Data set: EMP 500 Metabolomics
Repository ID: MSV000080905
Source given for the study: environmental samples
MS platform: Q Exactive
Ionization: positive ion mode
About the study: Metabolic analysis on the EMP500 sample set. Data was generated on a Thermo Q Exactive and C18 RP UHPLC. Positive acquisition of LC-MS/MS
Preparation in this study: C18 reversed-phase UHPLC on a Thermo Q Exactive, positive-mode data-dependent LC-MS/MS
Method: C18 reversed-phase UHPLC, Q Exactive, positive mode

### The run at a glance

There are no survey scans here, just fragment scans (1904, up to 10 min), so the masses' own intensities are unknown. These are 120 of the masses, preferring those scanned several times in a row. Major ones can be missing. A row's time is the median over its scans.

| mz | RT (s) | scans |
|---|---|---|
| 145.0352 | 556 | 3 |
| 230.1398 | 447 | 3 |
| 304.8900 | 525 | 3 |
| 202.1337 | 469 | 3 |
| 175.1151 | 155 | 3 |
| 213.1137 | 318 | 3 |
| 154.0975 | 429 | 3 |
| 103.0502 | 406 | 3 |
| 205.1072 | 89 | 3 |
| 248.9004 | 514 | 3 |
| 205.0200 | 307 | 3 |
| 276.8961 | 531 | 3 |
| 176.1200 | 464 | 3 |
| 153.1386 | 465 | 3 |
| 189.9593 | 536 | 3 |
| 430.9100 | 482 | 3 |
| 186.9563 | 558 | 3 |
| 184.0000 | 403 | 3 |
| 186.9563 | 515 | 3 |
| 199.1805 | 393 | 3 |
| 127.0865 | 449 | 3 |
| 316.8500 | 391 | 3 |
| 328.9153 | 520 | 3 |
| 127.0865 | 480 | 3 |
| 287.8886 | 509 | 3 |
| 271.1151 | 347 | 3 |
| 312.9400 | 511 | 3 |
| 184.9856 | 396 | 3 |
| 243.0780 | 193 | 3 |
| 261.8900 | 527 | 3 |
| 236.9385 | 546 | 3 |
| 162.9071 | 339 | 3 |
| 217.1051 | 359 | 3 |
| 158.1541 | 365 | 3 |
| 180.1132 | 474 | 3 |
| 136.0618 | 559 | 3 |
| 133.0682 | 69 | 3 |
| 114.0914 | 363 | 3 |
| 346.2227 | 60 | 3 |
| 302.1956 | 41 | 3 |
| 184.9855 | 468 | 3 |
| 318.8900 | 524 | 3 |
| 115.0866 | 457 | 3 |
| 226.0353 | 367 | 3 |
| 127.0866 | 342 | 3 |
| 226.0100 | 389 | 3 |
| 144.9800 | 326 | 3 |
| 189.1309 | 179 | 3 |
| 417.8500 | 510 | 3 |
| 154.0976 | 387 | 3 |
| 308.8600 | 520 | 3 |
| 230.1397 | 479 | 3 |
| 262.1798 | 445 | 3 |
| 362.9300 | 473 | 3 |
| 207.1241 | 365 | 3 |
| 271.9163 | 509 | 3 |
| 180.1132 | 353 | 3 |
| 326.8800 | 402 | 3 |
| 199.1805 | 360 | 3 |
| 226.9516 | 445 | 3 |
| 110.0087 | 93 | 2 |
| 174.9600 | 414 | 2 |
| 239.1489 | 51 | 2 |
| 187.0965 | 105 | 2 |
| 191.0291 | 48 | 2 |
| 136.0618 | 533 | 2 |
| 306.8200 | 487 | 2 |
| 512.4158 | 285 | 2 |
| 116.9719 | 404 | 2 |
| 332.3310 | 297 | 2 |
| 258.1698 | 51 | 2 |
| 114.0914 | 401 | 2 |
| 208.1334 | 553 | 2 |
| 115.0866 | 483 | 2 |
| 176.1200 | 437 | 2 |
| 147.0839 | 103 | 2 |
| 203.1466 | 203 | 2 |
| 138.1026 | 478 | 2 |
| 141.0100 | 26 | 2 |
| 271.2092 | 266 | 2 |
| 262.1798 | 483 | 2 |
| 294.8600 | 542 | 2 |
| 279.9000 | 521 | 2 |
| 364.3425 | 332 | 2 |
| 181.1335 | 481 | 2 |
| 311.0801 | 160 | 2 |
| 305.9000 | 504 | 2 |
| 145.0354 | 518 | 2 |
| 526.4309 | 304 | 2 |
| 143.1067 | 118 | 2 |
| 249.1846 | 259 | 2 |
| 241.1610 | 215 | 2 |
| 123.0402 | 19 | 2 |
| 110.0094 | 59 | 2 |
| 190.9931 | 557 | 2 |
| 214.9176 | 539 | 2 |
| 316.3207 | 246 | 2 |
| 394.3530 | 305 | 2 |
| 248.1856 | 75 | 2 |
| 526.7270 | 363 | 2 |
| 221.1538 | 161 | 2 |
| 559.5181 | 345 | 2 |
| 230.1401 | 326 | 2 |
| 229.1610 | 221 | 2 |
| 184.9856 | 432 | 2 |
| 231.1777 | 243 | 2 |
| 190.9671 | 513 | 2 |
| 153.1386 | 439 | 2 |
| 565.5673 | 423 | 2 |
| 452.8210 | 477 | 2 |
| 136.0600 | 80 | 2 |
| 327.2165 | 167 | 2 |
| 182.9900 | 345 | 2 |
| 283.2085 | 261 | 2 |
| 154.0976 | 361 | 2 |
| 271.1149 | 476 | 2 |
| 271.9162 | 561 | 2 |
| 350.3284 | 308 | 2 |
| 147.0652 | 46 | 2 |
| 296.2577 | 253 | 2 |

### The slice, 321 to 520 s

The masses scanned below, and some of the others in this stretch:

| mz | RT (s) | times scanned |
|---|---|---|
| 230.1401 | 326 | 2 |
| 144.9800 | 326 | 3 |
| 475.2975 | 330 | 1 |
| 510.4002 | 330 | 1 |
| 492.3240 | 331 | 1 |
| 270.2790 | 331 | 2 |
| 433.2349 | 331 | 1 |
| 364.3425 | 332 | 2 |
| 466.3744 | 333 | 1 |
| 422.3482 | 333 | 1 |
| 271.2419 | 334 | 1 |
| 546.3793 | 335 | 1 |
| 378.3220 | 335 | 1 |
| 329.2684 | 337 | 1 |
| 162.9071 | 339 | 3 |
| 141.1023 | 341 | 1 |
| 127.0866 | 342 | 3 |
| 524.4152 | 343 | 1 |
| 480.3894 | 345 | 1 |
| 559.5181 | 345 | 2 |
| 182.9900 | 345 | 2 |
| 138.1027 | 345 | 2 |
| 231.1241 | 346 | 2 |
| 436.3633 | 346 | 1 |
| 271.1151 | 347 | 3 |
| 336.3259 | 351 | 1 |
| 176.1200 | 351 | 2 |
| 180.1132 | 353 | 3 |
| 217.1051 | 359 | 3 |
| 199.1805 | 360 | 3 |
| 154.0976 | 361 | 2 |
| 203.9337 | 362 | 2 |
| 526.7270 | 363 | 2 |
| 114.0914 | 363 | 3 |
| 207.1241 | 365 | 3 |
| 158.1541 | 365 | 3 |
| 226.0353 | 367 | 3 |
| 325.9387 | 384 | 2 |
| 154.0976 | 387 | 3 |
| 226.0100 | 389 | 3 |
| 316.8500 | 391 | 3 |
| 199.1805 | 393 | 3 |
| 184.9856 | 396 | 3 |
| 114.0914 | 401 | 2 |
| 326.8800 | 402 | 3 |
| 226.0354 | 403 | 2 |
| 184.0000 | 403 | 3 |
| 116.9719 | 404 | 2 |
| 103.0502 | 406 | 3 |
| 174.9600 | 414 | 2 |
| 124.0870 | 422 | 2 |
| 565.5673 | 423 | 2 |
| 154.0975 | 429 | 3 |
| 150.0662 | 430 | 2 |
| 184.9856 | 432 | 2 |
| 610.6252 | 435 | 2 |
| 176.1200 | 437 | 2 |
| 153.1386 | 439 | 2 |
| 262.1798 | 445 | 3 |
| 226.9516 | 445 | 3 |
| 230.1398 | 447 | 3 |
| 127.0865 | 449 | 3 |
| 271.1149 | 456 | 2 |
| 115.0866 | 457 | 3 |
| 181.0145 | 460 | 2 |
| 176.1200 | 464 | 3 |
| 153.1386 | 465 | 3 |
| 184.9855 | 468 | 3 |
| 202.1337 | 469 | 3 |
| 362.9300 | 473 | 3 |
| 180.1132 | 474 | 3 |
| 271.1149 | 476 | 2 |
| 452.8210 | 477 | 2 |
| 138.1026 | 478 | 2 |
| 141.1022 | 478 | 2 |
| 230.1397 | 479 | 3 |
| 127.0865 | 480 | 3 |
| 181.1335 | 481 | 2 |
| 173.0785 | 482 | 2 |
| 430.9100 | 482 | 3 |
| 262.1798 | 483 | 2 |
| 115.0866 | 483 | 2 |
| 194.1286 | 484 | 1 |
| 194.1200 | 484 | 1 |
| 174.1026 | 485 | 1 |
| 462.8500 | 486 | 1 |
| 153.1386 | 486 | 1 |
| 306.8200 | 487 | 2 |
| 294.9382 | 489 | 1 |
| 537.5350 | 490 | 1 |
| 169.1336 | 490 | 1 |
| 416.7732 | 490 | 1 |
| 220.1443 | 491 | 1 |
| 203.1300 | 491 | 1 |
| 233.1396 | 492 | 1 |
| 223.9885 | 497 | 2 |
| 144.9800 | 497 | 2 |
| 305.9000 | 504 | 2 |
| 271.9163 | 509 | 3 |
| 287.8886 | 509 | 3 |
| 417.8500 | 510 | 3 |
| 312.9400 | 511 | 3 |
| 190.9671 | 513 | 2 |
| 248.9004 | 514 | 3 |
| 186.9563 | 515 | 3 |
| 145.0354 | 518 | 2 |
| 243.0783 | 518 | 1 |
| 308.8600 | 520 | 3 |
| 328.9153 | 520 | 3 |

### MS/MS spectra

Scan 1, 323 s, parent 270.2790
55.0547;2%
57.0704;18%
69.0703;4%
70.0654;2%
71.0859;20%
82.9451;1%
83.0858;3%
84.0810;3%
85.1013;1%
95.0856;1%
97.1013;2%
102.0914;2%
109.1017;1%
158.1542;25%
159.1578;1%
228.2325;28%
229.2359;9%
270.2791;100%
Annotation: C17H36NO+; most likely C17H35NO as [M+H]+. No structure assigned.
Assigned peaks: m/z 270.2791 C17H36NO+ precursor | m/z 228.2325 C14H30NO+ (C3H6 lost) | m/z 158.1542 C9H20NO+ | m/z 109.1017 C8H13+ | m/z 102.0914 C5H12NO+ | m/z 97.1013 C7H13+ | m/z 95.0856 C7H11+ | m/z 85.1013 C6H13+ | m/z 84.0810 C5H10N+ | m/z 83.0858 C6H11+ | m/z 71.0859 C5H11+ | m/z 70.0654 C4H8N+ | m/z 69.0703 C5H9+ | m/z 57.0704 C4H9+ | m/z 55.0547 C4H7+

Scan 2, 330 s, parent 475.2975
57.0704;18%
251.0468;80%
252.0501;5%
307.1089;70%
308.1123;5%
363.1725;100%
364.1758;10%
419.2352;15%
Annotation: C28H44O4P+; most likely C28H43O4P as [M+H]+. No structure assigned.
Assigned peaks: m/z 419.2352 C24H36O4P+ (C4H8 lost) | m/z 363.1725 C20H28O4P+ | m/z 307.1089 C16H20O4P+ | m/z 251.0468 C12H12O4P+ | m/z 57.0704 C4H9+

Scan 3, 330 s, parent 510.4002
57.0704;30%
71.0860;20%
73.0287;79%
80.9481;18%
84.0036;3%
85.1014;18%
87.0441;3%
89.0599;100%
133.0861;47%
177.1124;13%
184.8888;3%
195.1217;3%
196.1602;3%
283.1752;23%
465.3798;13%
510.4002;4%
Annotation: C26H56NO8+; most likely C26H52O8 as [M+NH4]+. No structure assigned.
Candidates for C26H52O8 [M+NH4]+, with the chance of each: CCCCCCCCCCCCCOCCOCCOCCOCCOCCOCCOC=O (in silico) 0.05 | CCCCCCCCCCCCCC(=O)OCCOCCOCCOCCOCCOCCO 0.05 | not listed 0.90
Assigned peaks: m/z 510.4002 C26H56NO8+ precursor | m/z 465.3798 C25H53O7+ (CH3NO lost) | m/z 283.1752 C12H27O7+ | m/z 177.1124 C8H17O4+ | m/z 133.0861 C6H13O3+ | m/z 89.0599 C4H9O2+ | m/z 85.1014 C6H13+ | m/z 73.0287 C3H5O2+ | m/z 71.0860 C5H11+ | m/z 57.0704 C4H9+

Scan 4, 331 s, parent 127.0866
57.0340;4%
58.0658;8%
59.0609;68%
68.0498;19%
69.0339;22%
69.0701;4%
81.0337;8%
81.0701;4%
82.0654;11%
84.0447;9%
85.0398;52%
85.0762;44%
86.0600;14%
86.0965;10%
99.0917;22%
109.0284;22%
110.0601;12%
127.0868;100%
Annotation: Ion formula C6H11N2O+; adduct and structure open.
Assigned peaks: m/z 127.0868 C6H11N2O+ precursor | m/z 110.0601 C6H8NO+ (NH3 lost) | m/z 99.0917 C5H11N2+ (CO lost) | m/z 86.0600 C4H8NO+ (C2H3N lost) | m/z 85.0762 C4H9N2+ (C2H2O lost) | m/z 85.0398 C3H5N2O+ (C3H6 lost) | m/z 84.0447 C4H6NO+ (C2H5N lost) | m/z 82.0654 C5H8N+ (CH3NO lost) | m/z 81.0337 C5H5O+ (CH6N2 lost) | m/z 69.0701 C5H9+ (CH2N2O lost) | m/z 69.0339 C4H5O+ (C2H6N2 lost) | m/z 68.0498 C4H6N+ (C2H5NO lost) | m/z 59.0609 C2H7N2+ (C4H4O lost) | m/z 58.0658 C3H8N+ (C3H3NO lost) | m/z 57.0340 C3H5O+ (C3H6N2 lost)

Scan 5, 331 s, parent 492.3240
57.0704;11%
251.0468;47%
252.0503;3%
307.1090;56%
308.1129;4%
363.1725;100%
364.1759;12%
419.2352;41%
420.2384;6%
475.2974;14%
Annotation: Elutes with scan 2, and together they fit one molecule, C28H43O4P, as [M+H]+ there and [M+NH4]+ here. [M+NH4]+ of C28H43O4P; best candidate, uncertain: bis(2,4-ditert-butylphenyl) hydrogen phosphate, CC(C)(C)c1ccc(OP(=O)(O)Oc2ccc(C(C)(C)C)cc2C(C)(C)C)c(C(C)(C)C)c1.
Candidates for C28H43O4P [M+NH4]+, with the chance of each: bis(2,4-ditert-butylphenyl) hydrogen phosphate, CC(C)(C)c1ccc(OP(=O)(O)Oc2ccc(C(C)(C)C)cc2C(C)(C)C)c(C(C)(C)C)c1 0.64 | bis(2,6-ditert-butylphenyl) hydrogen phosphate, CC(C)(C)c1cccc(C(C)(C)C)c1OP(=O)(O)Oc1c(C(C)(C)C)cccc1C(C)(C)C 0.04 | bis(3,5-ditert-butylphenyl) hydrogen phosphate, CC(C)(C)c1cc(OP(=O)(O)Oc2cc(C(C)(C)C)cc(C(C)(C)C)c2)cc(C(C)(C)C)c1 0.03 | not listed 0.29
Assigned peaks: m/z 475.2974 C28H44O4P+ (NH3 lost) | m/z 419.2352 C24H36O4P+ (C4H11N lost) | m/z 363.1725 C20H28O4P+ | m/z 307.1090 C16H20O4P+ | m/z 251.0468 C12H12O4P+ | m/z 57.0704 C4H9+

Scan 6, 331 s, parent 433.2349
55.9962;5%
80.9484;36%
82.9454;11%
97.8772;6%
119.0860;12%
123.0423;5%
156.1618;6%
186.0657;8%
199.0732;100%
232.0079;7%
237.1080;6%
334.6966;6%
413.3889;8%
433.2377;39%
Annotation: C26H34NaO4+; most likely C26H34O4 as [M+Na]+. No structure assigned. Another ion of the same compound would help confirm this.
Assigned peaks: m/z 433.2377 C26H34NaO4+ precursor | m/z 199.0732 C11H12NaO2+ | m/z 123.0423 C5H8NaO2+ | m/z 119.0860 C9H11+

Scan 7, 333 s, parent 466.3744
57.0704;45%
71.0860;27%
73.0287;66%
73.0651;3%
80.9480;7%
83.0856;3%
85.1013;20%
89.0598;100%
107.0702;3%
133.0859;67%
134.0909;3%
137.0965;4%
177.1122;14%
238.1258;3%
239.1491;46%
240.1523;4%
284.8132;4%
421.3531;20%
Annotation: C24H52NO7+; most likely C24H48O7 as [M+NH4]+. No structure assigned.
Candidates for C24H48O7 [M+NH4]+, with the chance of each: CCCCCCCCCCCCCC(=O)OCCOCCOCCOCCOCCO 0.07 | CCCCCCCCCCCCCOCCOCCOCCOCCOCCOC=O (in silico) 0.07 | CCCCCCCCCCCCOCCOCCOCCOCCOCCOC(C)=O 0.04 | not listed 0.82
Assigned peaks: m/z 421.3531 C23H49O6+ (CH3NO lost) | m/z 239.1491 C10H23O6+ | m/z 85.1013 C6H13+ | m/z 73.0287 C3H5O2+ | m/z 71.0860 C5H11+ | m/z 57.0704 C4H9+

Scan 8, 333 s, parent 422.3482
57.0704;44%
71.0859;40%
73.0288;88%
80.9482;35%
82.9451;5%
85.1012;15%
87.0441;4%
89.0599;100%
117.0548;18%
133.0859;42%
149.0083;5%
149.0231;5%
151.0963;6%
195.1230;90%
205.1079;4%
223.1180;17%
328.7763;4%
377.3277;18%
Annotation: C22H48NO6+; most likely C22H44O6 as [M+NH4]+. No structure assigned.
Candidates for C22H44O6 [M+NH4]+, with the chance of each: CCCCCCCCCCCCCOCCOCCOCCOCCOC=O (in silico) 0.20 | not listed 0.80
Assigned peaks: m/z 377.3277 C21H45O5+ (CH3NO lost) | m/z 223.1180 C9H19O6+ | m/z 205.1079 C9H17O5+ | m/z 195.1230 C8H19O5+ | m/z 151.0963 C6H15O4+ | m/z 117.0548 C5H9O3+ | m/z 85.1012 C6H13+ | m/z 73.0288 C3H5O2+ | m/z 71.0859 C5H11+ | m/z 57.0704 C4H9+

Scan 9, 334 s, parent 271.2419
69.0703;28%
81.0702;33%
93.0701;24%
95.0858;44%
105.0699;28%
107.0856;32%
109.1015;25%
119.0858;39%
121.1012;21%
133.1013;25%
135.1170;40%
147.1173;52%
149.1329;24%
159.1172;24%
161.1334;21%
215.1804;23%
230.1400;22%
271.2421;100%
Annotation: Ion formula C20H31+; adduct and structure open.
Assigned peaks: m/z 271.2421 C20H31+ precursor | m/z 215.1804 C16H23+ (C4H8 lost) | m/z 161.1334 C12H17+ | m/z 159.1172 C12H15+ | m/z 149.1329 C11H17+ | m/z 147.1173 C11H15+ | m/z 135.1170 C10H15+ | m/z 133.1013 C10H13+ | m/z 121.1012 C9H13+ | m/z 119.0858 C9H11+ | m/z 109.1015 C8H13+ | m/z 107.0856 C8H11+ | m/z 105.0699 C8H9+ | m/z 95.0858 C7H11+ | m/z 93.0701 C7H9+ | m/z 81.0702 C6H9+ | m/z 69.0703 C5H9+

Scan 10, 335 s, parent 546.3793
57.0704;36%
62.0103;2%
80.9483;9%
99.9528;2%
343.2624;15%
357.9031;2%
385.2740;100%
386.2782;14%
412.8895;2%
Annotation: C32H52NO6+; most likely C32H48O6 as [M+NH4]+. No structure assigned.
Assigned peaks: m/z 385.2740 C25H37O3+ | m/z 343.2624 C23H35O2+ | m/z 57.0704 C4H9+

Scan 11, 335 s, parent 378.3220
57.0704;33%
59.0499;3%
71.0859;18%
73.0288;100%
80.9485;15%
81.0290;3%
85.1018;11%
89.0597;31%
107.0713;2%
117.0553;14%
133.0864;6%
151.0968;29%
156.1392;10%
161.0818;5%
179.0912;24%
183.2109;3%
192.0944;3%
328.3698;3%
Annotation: C20H44NO5+; most likely C20H40O5 as [M+NH4]+. No structure assigned.
Candidates for C20H40O5 [M+NH4]+, with the chance of each: CCCCCCCCCCCCCOCCOCCOCCOC=O (in silico) 0.17 | not listed 0.83
Assigned peaks: m/z 179.0912 C7H15O5+ | m/z 161.0818 C7H13O4+ | m/z 156.1392 C9H18NO+ | m/z 151.0968 C6H15O4+ | m/z 117.0553 C5H9O3+ | m/z 85.1018 C6H13+ | m/z 73.0288 C3H5O2+ | m/z 71.0859 C5H11+ | m/z 57.0704 C4H9+

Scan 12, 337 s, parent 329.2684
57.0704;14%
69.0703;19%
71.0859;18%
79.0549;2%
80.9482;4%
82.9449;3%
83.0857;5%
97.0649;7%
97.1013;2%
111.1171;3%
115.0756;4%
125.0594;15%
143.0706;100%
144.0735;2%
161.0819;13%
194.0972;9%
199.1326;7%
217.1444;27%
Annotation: C19H37O4+; most likely C19H36O4 as [M+H]+. No structure assigned.
Candidates for C19H36O4 [M+H]+, with the chance of each: 1-O-butyl 7-O-(2-ethylhexyl) heptanedioate, CCCCOC(=O)CCCCCC(=O)OCC(CC)CCCC 0.08 | 1-O-butyl 7-O-octyl heptanedioate, CCCCCCCCOC(=O)CCCCCC(=O)OCCCC 0.07 | not listed 0.85
Assigned peaks: m/z 217.1444 C11H21O4+ | m/z 199.1326 C11H19O3+ | m/z 161.0819 C7H13O4+ | m/z 143.0706 C7H11O3+ | m/z 125.0594 C7H9O2+ | m/z 97.0649 C6H9O+ | m/z 83.0857 C6H11+ | m/z 71.0859 C5H11+ | m/z 69.0703 C5H9+ | m/z 57.0704 C4H9+

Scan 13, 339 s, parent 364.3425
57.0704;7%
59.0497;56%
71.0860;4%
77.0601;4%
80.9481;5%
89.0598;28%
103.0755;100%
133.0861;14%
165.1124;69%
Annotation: C20H46NO4+; most likely C20H42O4 as [M+NH4]+. No structure assigned.
Candidates for C20H42O4 [M+NH4]+, with the chance of each: 1-[2-[2-(2-methoxyethoxy)ethoxy]ethoxy]tridecane, CCCCCCCCCCCCCOCCOCCOCCOC 0.49 | CCCCCCCCCCCC(C)OCCOCCOCCOC (in silico) 0.04 | not listed 0.47
Assigned peaks: m/z 165.1124 C7H17O4+ | m/z 103.0755 C5H11O2+ | m/z 77.0601 C3H9O2+ | m/z 71.0860 C5H11+ | m/z 59.0497 C3H7O+ | m/z 57.0704 C4H9+

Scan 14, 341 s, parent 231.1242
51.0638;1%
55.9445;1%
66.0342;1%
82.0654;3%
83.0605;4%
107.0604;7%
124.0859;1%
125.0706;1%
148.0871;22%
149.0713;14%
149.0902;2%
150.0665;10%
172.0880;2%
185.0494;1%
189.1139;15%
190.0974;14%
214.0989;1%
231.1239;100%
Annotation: Ion formula C12H15N4O+; adduct and structure open.
Assigned peaks: m/z 231.1239 C12H15N4O+ precursor | m/z 190.0974 C10H12N3O+ (C2H3N lost) | m/z 189.1139 C10H13N4+ (C2H2O lost) | m/z 150.0665 C7H8N3O+ (C5H7N lost) | m/z 149.0713 C8H9N2O+ (C4H6N2 lost) | m/z 148.0871 C8H10N3+ (C4H5NO lost) | m/z 125.0706 C6H9N2O+ | m/z 107.0604 C6H7N2+ | m/z 83.0605 C4H7N2+ | m/z 82.0654 C5H8N+ | m/z 66.0342 C4H4N+

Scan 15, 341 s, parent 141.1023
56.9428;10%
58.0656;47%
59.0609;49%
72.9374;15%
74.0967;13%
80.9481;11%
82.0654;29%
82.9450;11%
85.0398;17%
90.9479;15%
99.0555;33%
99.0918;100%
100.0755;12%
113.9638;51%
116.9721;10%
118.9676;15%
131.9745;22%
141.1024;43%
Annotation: C7H13N2O+; most likely C7H12N2O as [M+H]+. No structure assigned.
Assigned peaks: m/z 141.1024 C7H13N2O+ precursor | m/z 100.0755 C5H10NO+ (C2H3N lost) | m/z 99.0918 C5H11N2+ (C2H2O lost) | m/z 99.0555 C4H7N2O+ (C3H6 lost) | m/z 85.0398 C3H5N2O+ (C4H8 lost) | m/z 82.0654 C5H8N+ (C2H5NO lost) | m/z 74.0967 C4H12N+ (C3HNO lost) | m/z 59.0609 C2H7N2+ (C5H6O lost) | m/z 58.0656 C3H8N+ (C4H5NO lost)

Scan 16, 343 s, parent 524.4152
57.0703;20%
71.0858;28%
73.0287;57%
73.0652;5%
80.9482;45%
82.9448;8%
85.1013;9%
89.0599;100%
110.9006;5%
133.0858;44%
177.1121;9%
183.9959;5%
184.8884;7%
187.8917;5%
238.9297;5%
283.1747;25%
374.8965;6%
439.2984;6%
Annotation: C27H58NO8+; most likely C27H54O8 as [M+NH4]+. No structure assigned.
Candidates for C27H54O8 [M+NH4]+, with the chance of each: CCCCCCCCCCCCCCOCCOCCOCCOCCOCCOCCOC=O (in silico) 0.14 | not listed 0.86
Assigned peaks: m/z 283.1747 C12H27O7+ | m/z 85.1013 C6H13+ | m/z 73.0652 C4H9O+ | m/z 73.0287 C3H5O2+ | m/z 71.0858 C5H11+ | m/z 57.0703 C4H9+

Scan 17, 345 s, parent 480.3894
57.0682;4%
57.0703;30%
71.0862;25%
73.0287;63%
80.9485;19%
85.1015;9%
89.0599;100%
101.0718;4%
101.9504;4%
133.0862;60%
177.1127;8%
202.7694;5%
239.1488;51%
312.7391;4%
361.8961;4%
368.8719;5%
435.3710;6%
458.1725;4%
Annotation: C25H54NO7+; most likely C25H50O7 as [M+NH4]+. No structure assigned.
Candidates for C25H50O7 [M+NH4]+, with the chance of each: CCCCCCCCCCCCCCOCCOCCOCCOCCOCCOC=O (in silico) 0.11 | CCCCCCCCCCCCCOCCOCCOCCOCCOCCOC(C)=O 0.05 | not listed 0.84
Assigned peaks: m/z 239.1488 C10H23O6+ | m/z 85.1015 C6H13+ | m/z 73.0287 C3H5O2+ | m/z 71.0862 C5H11+ | m/z 57.0703 C4H9+

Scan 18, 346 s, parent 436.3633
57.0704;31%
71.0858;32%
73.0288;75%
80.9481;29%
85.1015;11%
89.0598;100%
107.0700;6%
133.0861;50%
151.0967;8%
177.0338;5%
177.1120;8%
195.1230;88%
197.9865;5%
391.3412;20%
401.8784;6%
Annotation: C23H50NO6+; most likely C23H46O6 as [M+NH4]+. No structure assigned.
Candidates for C23H46O6 [M+NH4]+, with the chance of each: CCCCCCCCCCCCCCOCCOCCOCCOCCOC=O (in silico) 0.21 | not listed 0.79
Assigned peaks: m/z 391.3412 C22H47O5+ (CH3NO lost) | m/z 195.1230 C8H19O5+ | m/z 151.0967 C6H15O4+ | m/z 107.0700 C4H11O3+ | m/z 85.1015 C6H13+ | m/z 73.0288 C3H5O2+ | m/z 71.0858 C5H11+ | m/z 57.0704 C4H9+

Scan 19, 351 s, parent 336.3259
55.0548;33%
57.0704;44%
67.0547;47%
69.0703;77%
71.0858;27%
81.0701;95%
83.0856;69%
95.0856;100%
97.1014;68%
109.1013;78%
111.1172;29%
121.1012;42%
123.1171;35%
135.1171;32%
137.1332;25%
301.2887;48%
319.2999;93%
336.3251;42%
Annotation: C22H42NO+; most likely C22H41NO as [M+H]+. No structure assigned.
Assigned peaks: m/z 336.3251 C22H42NO+ precursor | m/z 319.2999 C22H39O+ (NH3 lost) | m/z 301.2887 C22H37+ (H2O + NH3 lost) | m/z 137.1332 C10H17+ | m/z 135.1171 C10H15+ | m/z 123.1171 C9H15+ | m/z 121.1012 C9H13+ | m/z 111.1172 C8H15+ | m/z 109.1013 C8H13+ | m/z 97.1014 C7H13+ | m/z 95.0856 C7H11+ | m/z 83.0856 C6H11+ | m/z 81.0701 C6H9+ | m/z 71.0858 C5H11+ | m/z 69.0703 C5H9+ | m/z 67.0547 C5H7+ | m/z 57.0704 C4H9+ | m/z 55.0548 C4H7+

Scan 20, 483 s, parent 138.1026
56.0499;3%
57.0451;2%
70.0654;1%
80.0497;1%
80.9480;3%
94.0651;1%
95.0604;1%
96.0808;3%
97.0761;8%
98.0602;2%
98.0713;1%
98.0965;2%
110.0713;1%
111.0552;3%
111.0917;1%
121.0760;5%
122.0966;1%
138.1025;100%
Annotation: Best ion formula, uncertain: C7H12N3+.
Assigned peaks: m/z 138.1025 C7H12N3+ precursor | m/z 121.0760 C7H9N2+ (NH3 lost) | m/z 111.0917 C6H11N2+ (HCN lost) | m/z 110.0713 C5H8N3+ (C2H4 lost) | m/z 98.0965 C6H12N+ (CN2 lost) | m/z 98.0713 C4H8N3+ (C3H4 lost) | m/z 97.0761 C5H9N2+ (C2H3N lost) | m/z 96.0808 C6H10N+ (CH2N2 lost) | m/z 95.0604 C5H7N2+ (C2H5N lost) | m/z 94.0651 C6H8N+ (CH4N2 lost) | m/z 80.0497 C5H6N+ (C2H6N2 lost) | m/z 70.0654 C4H8N+ (C3H4N2 lost) | m/z 57.0451 C2H5N2+ (C5H7N lost) | m/z 56.0499 C3H6N+ (C4H6N2 lost)

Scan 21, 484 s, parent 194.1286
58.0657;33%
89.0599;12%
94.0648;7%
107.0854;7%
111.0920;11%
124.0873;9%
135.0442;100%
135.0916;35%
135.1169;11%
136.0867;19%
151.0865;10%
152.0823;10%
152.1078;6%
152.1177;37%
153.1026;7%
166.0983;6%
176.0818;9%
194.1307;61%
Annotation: C10H16N3O+; most likely C10H15N3O as [M+H]+. No structure assigned. This scan alone may not settle the call.
Assigned peaks: m/z 194.1307 C10H16N3O+ precursor | m/z 166.0983 C8H12N3O+ (C2H4 lost) | m/z 153.1026 C8H13N2O+ (C2H3N lost) | m/z 152.1177 C8H14N3+ (C2H2O lost) | m/z 152.1078 C9H14NO+ (CH2N2 lost) | m/z 152.0823 C7H10N3O+ (C3H6 lost) | m/z 151.0865 C8H11N2O+ (C2H5N lost) | m/z 136.0867 C7H10N3+ (C3H6O lost) | m/z 135.0916 C8H11N2+ (C2H5NO lost) | m/z 124.0873 C6H10N3+ (C4H6O lost) | m/z 111.0920 C6H11N2+ (C4H5NO lost) | m/z 107.0854 C8H11+ (C2H5N3O lost) | m/z 94.0648 C6H8N+ | m/z 58.0657 C3H8N+

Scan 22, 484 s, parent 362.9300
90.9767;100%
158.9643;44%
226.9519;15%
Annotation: Likely salt cluster ion.

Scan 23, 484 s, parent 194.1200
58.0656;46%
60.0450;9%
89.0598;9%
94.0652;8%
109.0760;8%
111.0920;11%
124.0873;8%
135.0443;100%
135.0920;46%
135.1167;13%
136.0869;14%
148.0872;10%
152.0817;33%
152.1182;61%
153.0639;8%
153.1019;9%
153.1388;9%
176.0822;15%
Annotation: Low-mass fragments fit 89.0598 C4H9O2+, 60.0450 C2H6NO+, 58.0656 C3H8N+. No confident formula. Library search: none.

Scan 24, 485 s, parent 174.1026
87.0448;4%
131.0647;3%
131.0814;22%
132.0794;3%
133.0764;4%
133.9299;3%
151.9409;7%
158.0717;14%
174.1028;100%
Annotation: Best ion formula, uncertain: C10H12N3+.

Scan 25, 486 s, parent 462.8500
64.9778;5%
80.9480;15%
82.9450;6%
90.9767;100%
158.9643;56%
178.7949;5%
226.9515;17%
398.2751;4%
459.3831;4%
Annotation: Reads as salt cluster ion (C4H8O10Cl2Na6K+).

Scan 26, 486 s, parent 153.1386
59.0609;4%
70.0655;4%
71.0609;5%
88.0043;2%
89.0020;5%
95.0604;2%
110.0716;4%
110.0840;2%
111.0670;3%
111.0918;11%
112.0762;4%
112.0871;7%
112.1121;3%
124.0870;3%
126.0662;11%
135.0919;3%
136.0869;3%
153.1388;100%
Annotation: Best ion formula, uncertain: C9H17N2+.

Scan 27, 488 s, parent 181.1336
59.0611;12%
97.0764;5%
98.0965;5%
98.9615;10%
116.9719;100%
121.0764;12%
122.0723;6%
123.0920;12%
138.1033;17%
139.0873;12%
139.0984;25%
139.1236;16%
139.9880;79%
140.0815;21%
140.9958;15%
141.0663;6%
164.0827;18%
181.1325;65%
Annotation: Best ion formula, uncertain: C10H17N2O+. This spectrum alone may not be enough to confirm it.

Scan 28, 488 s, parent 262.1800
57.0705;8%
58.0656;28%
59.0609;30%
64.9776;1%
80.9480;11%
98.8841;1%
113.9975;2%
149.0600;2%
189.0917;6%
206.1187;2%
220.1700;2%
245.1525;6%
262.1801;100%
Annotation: Best ion formula, uncertain: C16H24NO2+. This scan alone may not settle the call.

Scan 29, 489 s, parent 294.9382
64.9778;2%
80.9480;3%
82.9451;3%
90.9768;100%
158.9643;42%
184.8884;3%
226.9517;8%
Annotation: Likely salt cluster ion.

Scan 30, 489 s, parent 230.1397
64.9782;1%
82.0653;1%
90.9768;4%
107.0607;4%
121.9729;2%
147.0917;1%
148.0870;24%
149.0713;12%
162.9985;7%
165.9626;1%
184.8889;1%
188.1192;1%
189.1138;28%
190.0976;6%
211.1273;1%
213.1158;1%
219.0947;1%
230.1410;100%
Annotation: Best ion formula, uncertain: C12H16N5+.
Assigned peaks: m/z 230.1410 C12H16N5+ precursor | m/z 189.1138 C10H13N4+ (C2H3N lost) | m/z 148.0870 C8H10N3+ (C4H6N2 lost) | m/z 107.0607 C6H7N2+

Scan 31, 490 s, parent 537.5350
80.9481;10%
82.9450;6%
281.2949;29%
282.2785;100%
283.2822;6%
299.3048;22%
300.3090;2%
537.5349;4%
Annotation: Tentatively N-[2-(hexadecanoylamino)ethyl]hexadecanamide, CCCCCCCCCCCCCCCC(=O)NCCNC(=O)CCCCCCCCCCCCCCC or a related isomer (C34H68N2O2, [M+H]+).
Assigned peaks: m/z 537.5349 C34H69N2O2+ precursor | m/z 299.3048 C18H39N2O+ | m/z 282.2785 C18H36NO+ | m/z 281.2949 C18H37N2+

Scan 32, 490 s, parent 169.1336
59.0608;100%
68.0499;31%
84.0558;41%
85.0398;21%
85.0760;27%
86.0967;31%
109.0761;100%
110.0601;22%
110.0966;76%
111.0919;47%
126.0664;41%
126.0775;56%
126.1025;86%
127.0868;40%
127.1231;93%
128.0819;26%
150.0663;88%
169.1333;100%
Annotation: C9H17N2O+; most likely C9H16N2O as [M+H]+. No structure assigned.
Assigned peaks: m/z 169.1333 C9H17N2O+ precursor | m/z 127.1231 C7H15N2+ (C2H2O lost) | m/z 127.0868 C6H11N2O+ (C3H6 lost) | m/z 111.0919 C6H11N2+ (C3H6O lost) | m/z 110.0966 C7H12N+ (C2H5NO lost) | m/z 110.0601 C6H8NO+ (C3H9N lost) | m/z 109.0761 C6H9N2+ (C3H8O lost) | m/z 86.0967 C5H12N+ (C4H5NO lost) | m/z 85.0760 C4H9N2+ (C5H8O lost) | m/z 85.0398 C3H5N2O+ (C6H12 lost) | m/z 68.0499 C4H6N+ | m/z 59.0608 C2H7N2+

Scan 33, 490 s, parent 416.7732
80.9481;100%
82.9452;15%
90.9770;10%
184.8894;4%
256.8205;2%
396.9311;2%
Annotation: Likely inorganic or metal-containing ion.

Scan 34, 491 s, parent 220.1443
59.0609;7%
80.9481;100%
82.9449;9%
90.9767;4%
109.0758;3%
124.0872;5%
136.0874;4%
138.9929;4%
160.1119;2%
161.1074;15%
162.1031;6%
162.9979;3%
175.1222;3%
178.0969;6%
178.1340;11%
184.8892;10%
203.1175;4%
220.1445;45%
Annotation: Best ion formula, uncertain: C12H18N3O+. Another ion of the same compound would help confirm this. Much of the strong signal is not assigned to this ion.

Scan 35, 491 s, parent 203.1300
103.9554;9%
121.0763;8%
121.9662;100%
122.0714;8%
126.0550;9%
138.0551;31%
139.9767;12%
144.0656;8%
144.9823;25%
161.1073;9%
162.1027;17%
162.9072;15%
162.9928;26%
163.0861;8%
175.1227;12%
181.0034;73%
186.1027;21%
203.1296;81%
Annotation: Best ion formula, uncertain: C11H15N4+. This spectrum alone may not be enough to confirm it. Much of the strong signal is not assigned to this ion.

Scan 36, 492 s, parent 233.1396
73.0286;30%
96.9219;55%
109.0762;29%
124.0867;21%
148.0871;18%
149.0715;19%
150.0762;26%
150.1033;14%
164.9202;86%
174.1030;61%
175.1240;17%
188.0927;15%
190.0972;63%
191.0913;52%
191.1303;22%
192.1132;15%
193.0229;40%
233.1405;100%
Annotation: Best ion formula, uncertain: C12H17N4O+. This scan alone may not settle the call.

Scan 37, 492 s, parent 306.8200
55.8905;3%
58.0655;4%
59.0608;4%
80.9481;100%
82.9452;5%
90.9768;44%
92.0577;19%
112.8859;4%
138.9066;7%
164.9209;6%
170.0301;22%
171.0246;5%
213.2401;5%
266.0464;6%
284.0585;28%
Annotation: Likely inorganic or metal-containing ion.

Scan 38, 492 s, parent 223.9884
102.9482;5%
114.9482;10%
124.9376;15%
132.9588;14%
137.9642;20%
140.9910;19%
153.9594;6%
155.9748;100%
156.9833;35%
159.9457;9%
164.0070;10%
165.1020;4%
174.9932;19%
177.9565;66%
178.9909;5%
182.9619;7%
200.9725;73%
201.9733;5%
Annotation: Likely inorganic or metal-containing ion.

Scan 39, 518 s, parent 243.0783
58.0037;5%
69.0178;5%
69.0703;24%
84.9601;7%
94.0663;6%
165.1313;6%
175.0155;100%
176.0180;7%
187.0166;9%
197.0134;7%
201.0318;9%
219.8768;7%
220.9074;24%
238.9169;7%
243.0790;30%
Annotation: Losses from the precursor: C5H8 to 175.0155. Low-mass fragments fit 69.0703 C5H9+. Formula candidates: C11H16O4P+, score 0.29. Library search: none.

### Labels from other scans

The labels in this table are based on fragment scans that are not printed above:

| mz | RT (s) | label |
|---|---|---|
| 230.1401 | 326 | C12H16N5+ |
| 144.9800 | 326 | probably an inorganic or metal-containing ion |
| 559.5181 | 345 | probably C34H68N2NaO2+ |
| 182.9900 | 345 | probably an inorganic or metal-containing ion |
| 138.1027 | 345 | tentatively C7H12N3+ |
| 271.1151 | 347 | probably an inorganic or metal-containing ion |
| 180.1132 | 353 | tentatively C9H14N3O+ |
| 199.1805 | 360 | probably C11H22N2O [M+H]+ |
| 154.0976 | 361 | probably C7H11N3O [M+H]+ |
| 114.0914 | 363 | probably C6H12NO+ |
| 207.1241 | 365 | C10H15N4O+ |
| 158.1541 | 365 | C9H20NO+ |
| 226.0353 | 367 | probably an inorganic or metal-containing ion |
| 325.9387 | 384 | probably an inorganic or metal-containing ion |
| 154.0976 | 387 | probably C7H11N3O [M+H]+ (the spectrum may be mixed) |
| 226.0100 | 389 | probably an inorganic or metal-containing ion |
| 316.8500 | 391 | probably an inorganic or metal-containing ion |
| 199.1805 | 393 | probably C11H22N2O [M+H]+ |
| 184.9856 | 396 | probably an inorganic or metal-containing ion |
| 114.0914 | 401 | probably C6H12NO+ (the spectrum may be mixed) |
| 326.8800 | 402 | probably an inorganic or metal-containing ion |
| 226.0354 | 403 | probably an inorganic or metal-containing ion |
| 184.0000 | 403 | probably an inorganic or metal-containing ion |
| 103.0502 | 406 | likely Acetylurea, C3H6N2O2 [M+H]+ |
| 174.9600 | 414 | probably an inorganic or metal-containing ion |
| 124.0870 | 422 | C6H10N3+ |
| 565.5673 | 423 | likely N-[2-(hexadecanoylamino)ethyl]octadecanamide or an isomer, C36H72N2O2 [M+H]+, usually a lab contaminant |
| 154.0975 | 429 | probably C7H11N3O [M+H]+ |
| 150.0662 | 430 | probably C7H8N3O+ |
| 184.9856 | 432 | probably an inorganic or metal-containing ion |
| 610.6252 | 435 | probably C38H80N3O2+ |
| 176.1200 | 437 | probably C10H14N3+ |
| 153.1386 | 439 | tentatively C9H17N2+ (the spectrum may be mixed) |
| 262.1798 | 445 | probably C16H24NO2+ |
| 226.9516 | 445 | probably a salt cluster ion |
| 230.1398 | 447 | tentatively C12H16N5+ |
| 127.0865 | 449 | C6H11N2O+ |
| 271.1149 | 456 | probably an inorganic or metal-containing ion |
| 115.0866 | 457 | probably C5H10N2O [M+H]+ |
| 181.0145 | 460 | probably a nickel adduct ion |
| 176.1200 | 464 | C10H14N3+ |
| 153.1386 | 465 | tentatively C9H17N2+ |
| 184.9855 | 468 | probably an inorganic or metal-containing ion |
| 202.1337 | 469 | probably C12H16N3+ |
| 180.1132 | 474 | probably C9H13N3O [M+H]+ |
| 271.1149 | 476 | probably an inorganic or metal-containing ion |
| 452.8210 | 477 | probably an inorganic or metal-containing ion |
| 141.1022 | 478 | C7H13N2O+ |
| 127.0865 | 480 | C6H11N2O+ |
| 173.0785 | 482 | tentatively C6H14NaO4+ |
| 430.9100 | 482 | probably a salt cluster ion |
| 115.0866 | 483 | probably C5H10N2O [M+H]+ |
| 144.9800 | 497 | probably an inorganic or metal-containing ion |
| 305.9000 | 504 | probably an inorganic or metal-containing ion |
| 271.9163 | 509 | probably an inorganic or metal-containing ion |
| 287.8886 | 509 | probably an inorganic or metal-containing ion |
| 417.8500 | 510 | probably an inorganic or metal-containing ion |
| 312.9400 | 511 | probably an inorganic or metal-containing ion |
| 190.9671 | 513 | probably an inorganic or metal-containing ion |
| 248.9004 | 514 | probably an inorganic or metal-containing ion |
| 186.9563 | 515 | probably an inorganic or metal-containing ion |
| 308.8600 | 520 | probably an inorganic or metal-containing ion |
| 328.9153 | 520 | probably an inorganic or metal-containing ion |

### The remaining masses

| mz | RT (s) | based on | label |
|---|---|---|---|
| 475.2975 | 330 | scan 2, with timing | probably [M+H]+ of the molecule that gives 492.3240 (C28H43O4P), usually a lab contaminant |
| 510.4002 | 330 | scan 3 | probably C26H52O8 [M+NH4]+ |
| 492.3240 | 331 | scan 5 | tentatively bis(2,4-ditert-butylphenyl) hydrogen phosphate, C28H43O4P [M+NH4]+, usually a lab contaminant |
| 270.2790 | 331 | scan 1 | probably C17H35NO [M+H]+ |
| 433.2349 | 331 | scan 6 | probably C26H34O4 [M+Na]+ |
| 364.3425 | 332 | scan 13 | probably C20H42O4 [M+NH4]+, in a PEG-type series, so probably a contaminant |
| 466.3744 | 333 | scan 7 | probably C24H48O7 [M+NH4]+ |
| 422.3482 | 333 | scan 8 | probably C22H44O6 [M+NH4]+ |
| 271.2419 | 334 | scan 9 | C20H31+ |
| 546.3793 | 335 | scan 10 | probably C32H48O6 [M+NH4]+ |
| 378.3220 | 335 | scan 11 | probably C20H40O5 [M+NH4]+ |
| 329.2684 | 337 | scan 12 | probably C19H36O4 [M+H]+ |
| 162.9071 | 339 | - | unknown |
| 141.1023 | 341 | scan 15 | probably C7H12N2O [M+H]+ |
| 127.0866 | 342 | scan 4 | C6H11N2O+ |
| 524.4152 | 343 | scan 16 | probably C27H54O8 [M+NH4]+ |
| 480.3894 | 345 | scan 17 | probably C25H50O7 [M+NH4]+ |
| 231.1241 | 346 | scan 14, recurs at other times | C12H15N4O+ (perhaps background, or a peak's tail) |
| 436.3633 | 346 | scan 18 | probably C23H46O6 [M+NH4]+ |
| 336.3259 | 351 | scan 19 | probably C22H41NO [M+H]+ |
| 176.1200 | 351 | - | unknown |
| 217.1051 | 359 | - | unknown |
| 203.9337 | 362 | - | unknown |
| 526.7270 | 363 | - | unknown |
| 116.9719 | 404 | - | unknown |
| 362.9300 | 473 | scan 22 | probably a salt cluster ion |
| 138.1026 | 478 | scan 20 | tentatively C7H12N3+ |
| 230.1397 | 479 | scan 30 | tentatively C12H16N5+ |
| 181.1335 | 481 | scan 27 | tentatively C10H17N2O+ |
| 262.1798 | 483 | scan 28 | tentatively C16H24NO2+ |
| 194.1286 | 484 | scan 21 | probably C10H15N3O [M+H]+ |
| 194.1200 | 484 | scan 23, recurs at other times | unknown (perhaps background, or a peak's tail) |
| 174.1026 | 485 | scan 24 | tentatively C10H12N3+ |
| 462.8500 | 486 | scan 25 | probably a salt cluster ion |
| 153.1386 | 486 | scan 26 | tentatively C9H17N2+ |
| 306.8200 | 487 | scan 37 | probably an inorganic or metal-containing ion |
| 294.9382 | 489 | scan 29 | probably a salt cluster ion |
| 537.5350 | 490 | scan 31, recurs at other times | tentatively N-[2-(hexadecanoylamino)ethyl]hexadecanamide or an isomer, C34H68N2O2 [M+H]+, usually a lab contaminant (perhaps background, or a peak's tail) |
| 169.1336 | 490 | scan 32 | probably C9H16N2O [M+H]+ |
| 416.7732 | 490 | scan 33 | probably an inorganic or metal-containing ion |
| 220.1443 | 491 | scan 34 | tentatively C12H18N3O+ (the spectrum may be mixed) |
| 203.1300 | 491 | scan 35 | tentatively C11H15N4+ (the spectrum may be mixed) |
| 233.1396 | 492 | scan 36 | tentatively C12H17N4O+ |
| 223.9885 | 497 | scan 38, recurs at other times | probably an inorganic or metal-containing ion (perhaps background, or a peak's tail) |
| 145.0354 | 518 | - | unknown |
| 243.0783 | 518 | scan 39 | unknown |

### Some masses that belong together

- At 331 s, 2 masses probably come from one molecule, tentatively bis(2,4-ditert-butylphenyl) hydrogen phosphate (C28H43O4P), usually a lab contaminant: 492.3240 [M+NH4]+ and 475.2975 [M+H]+.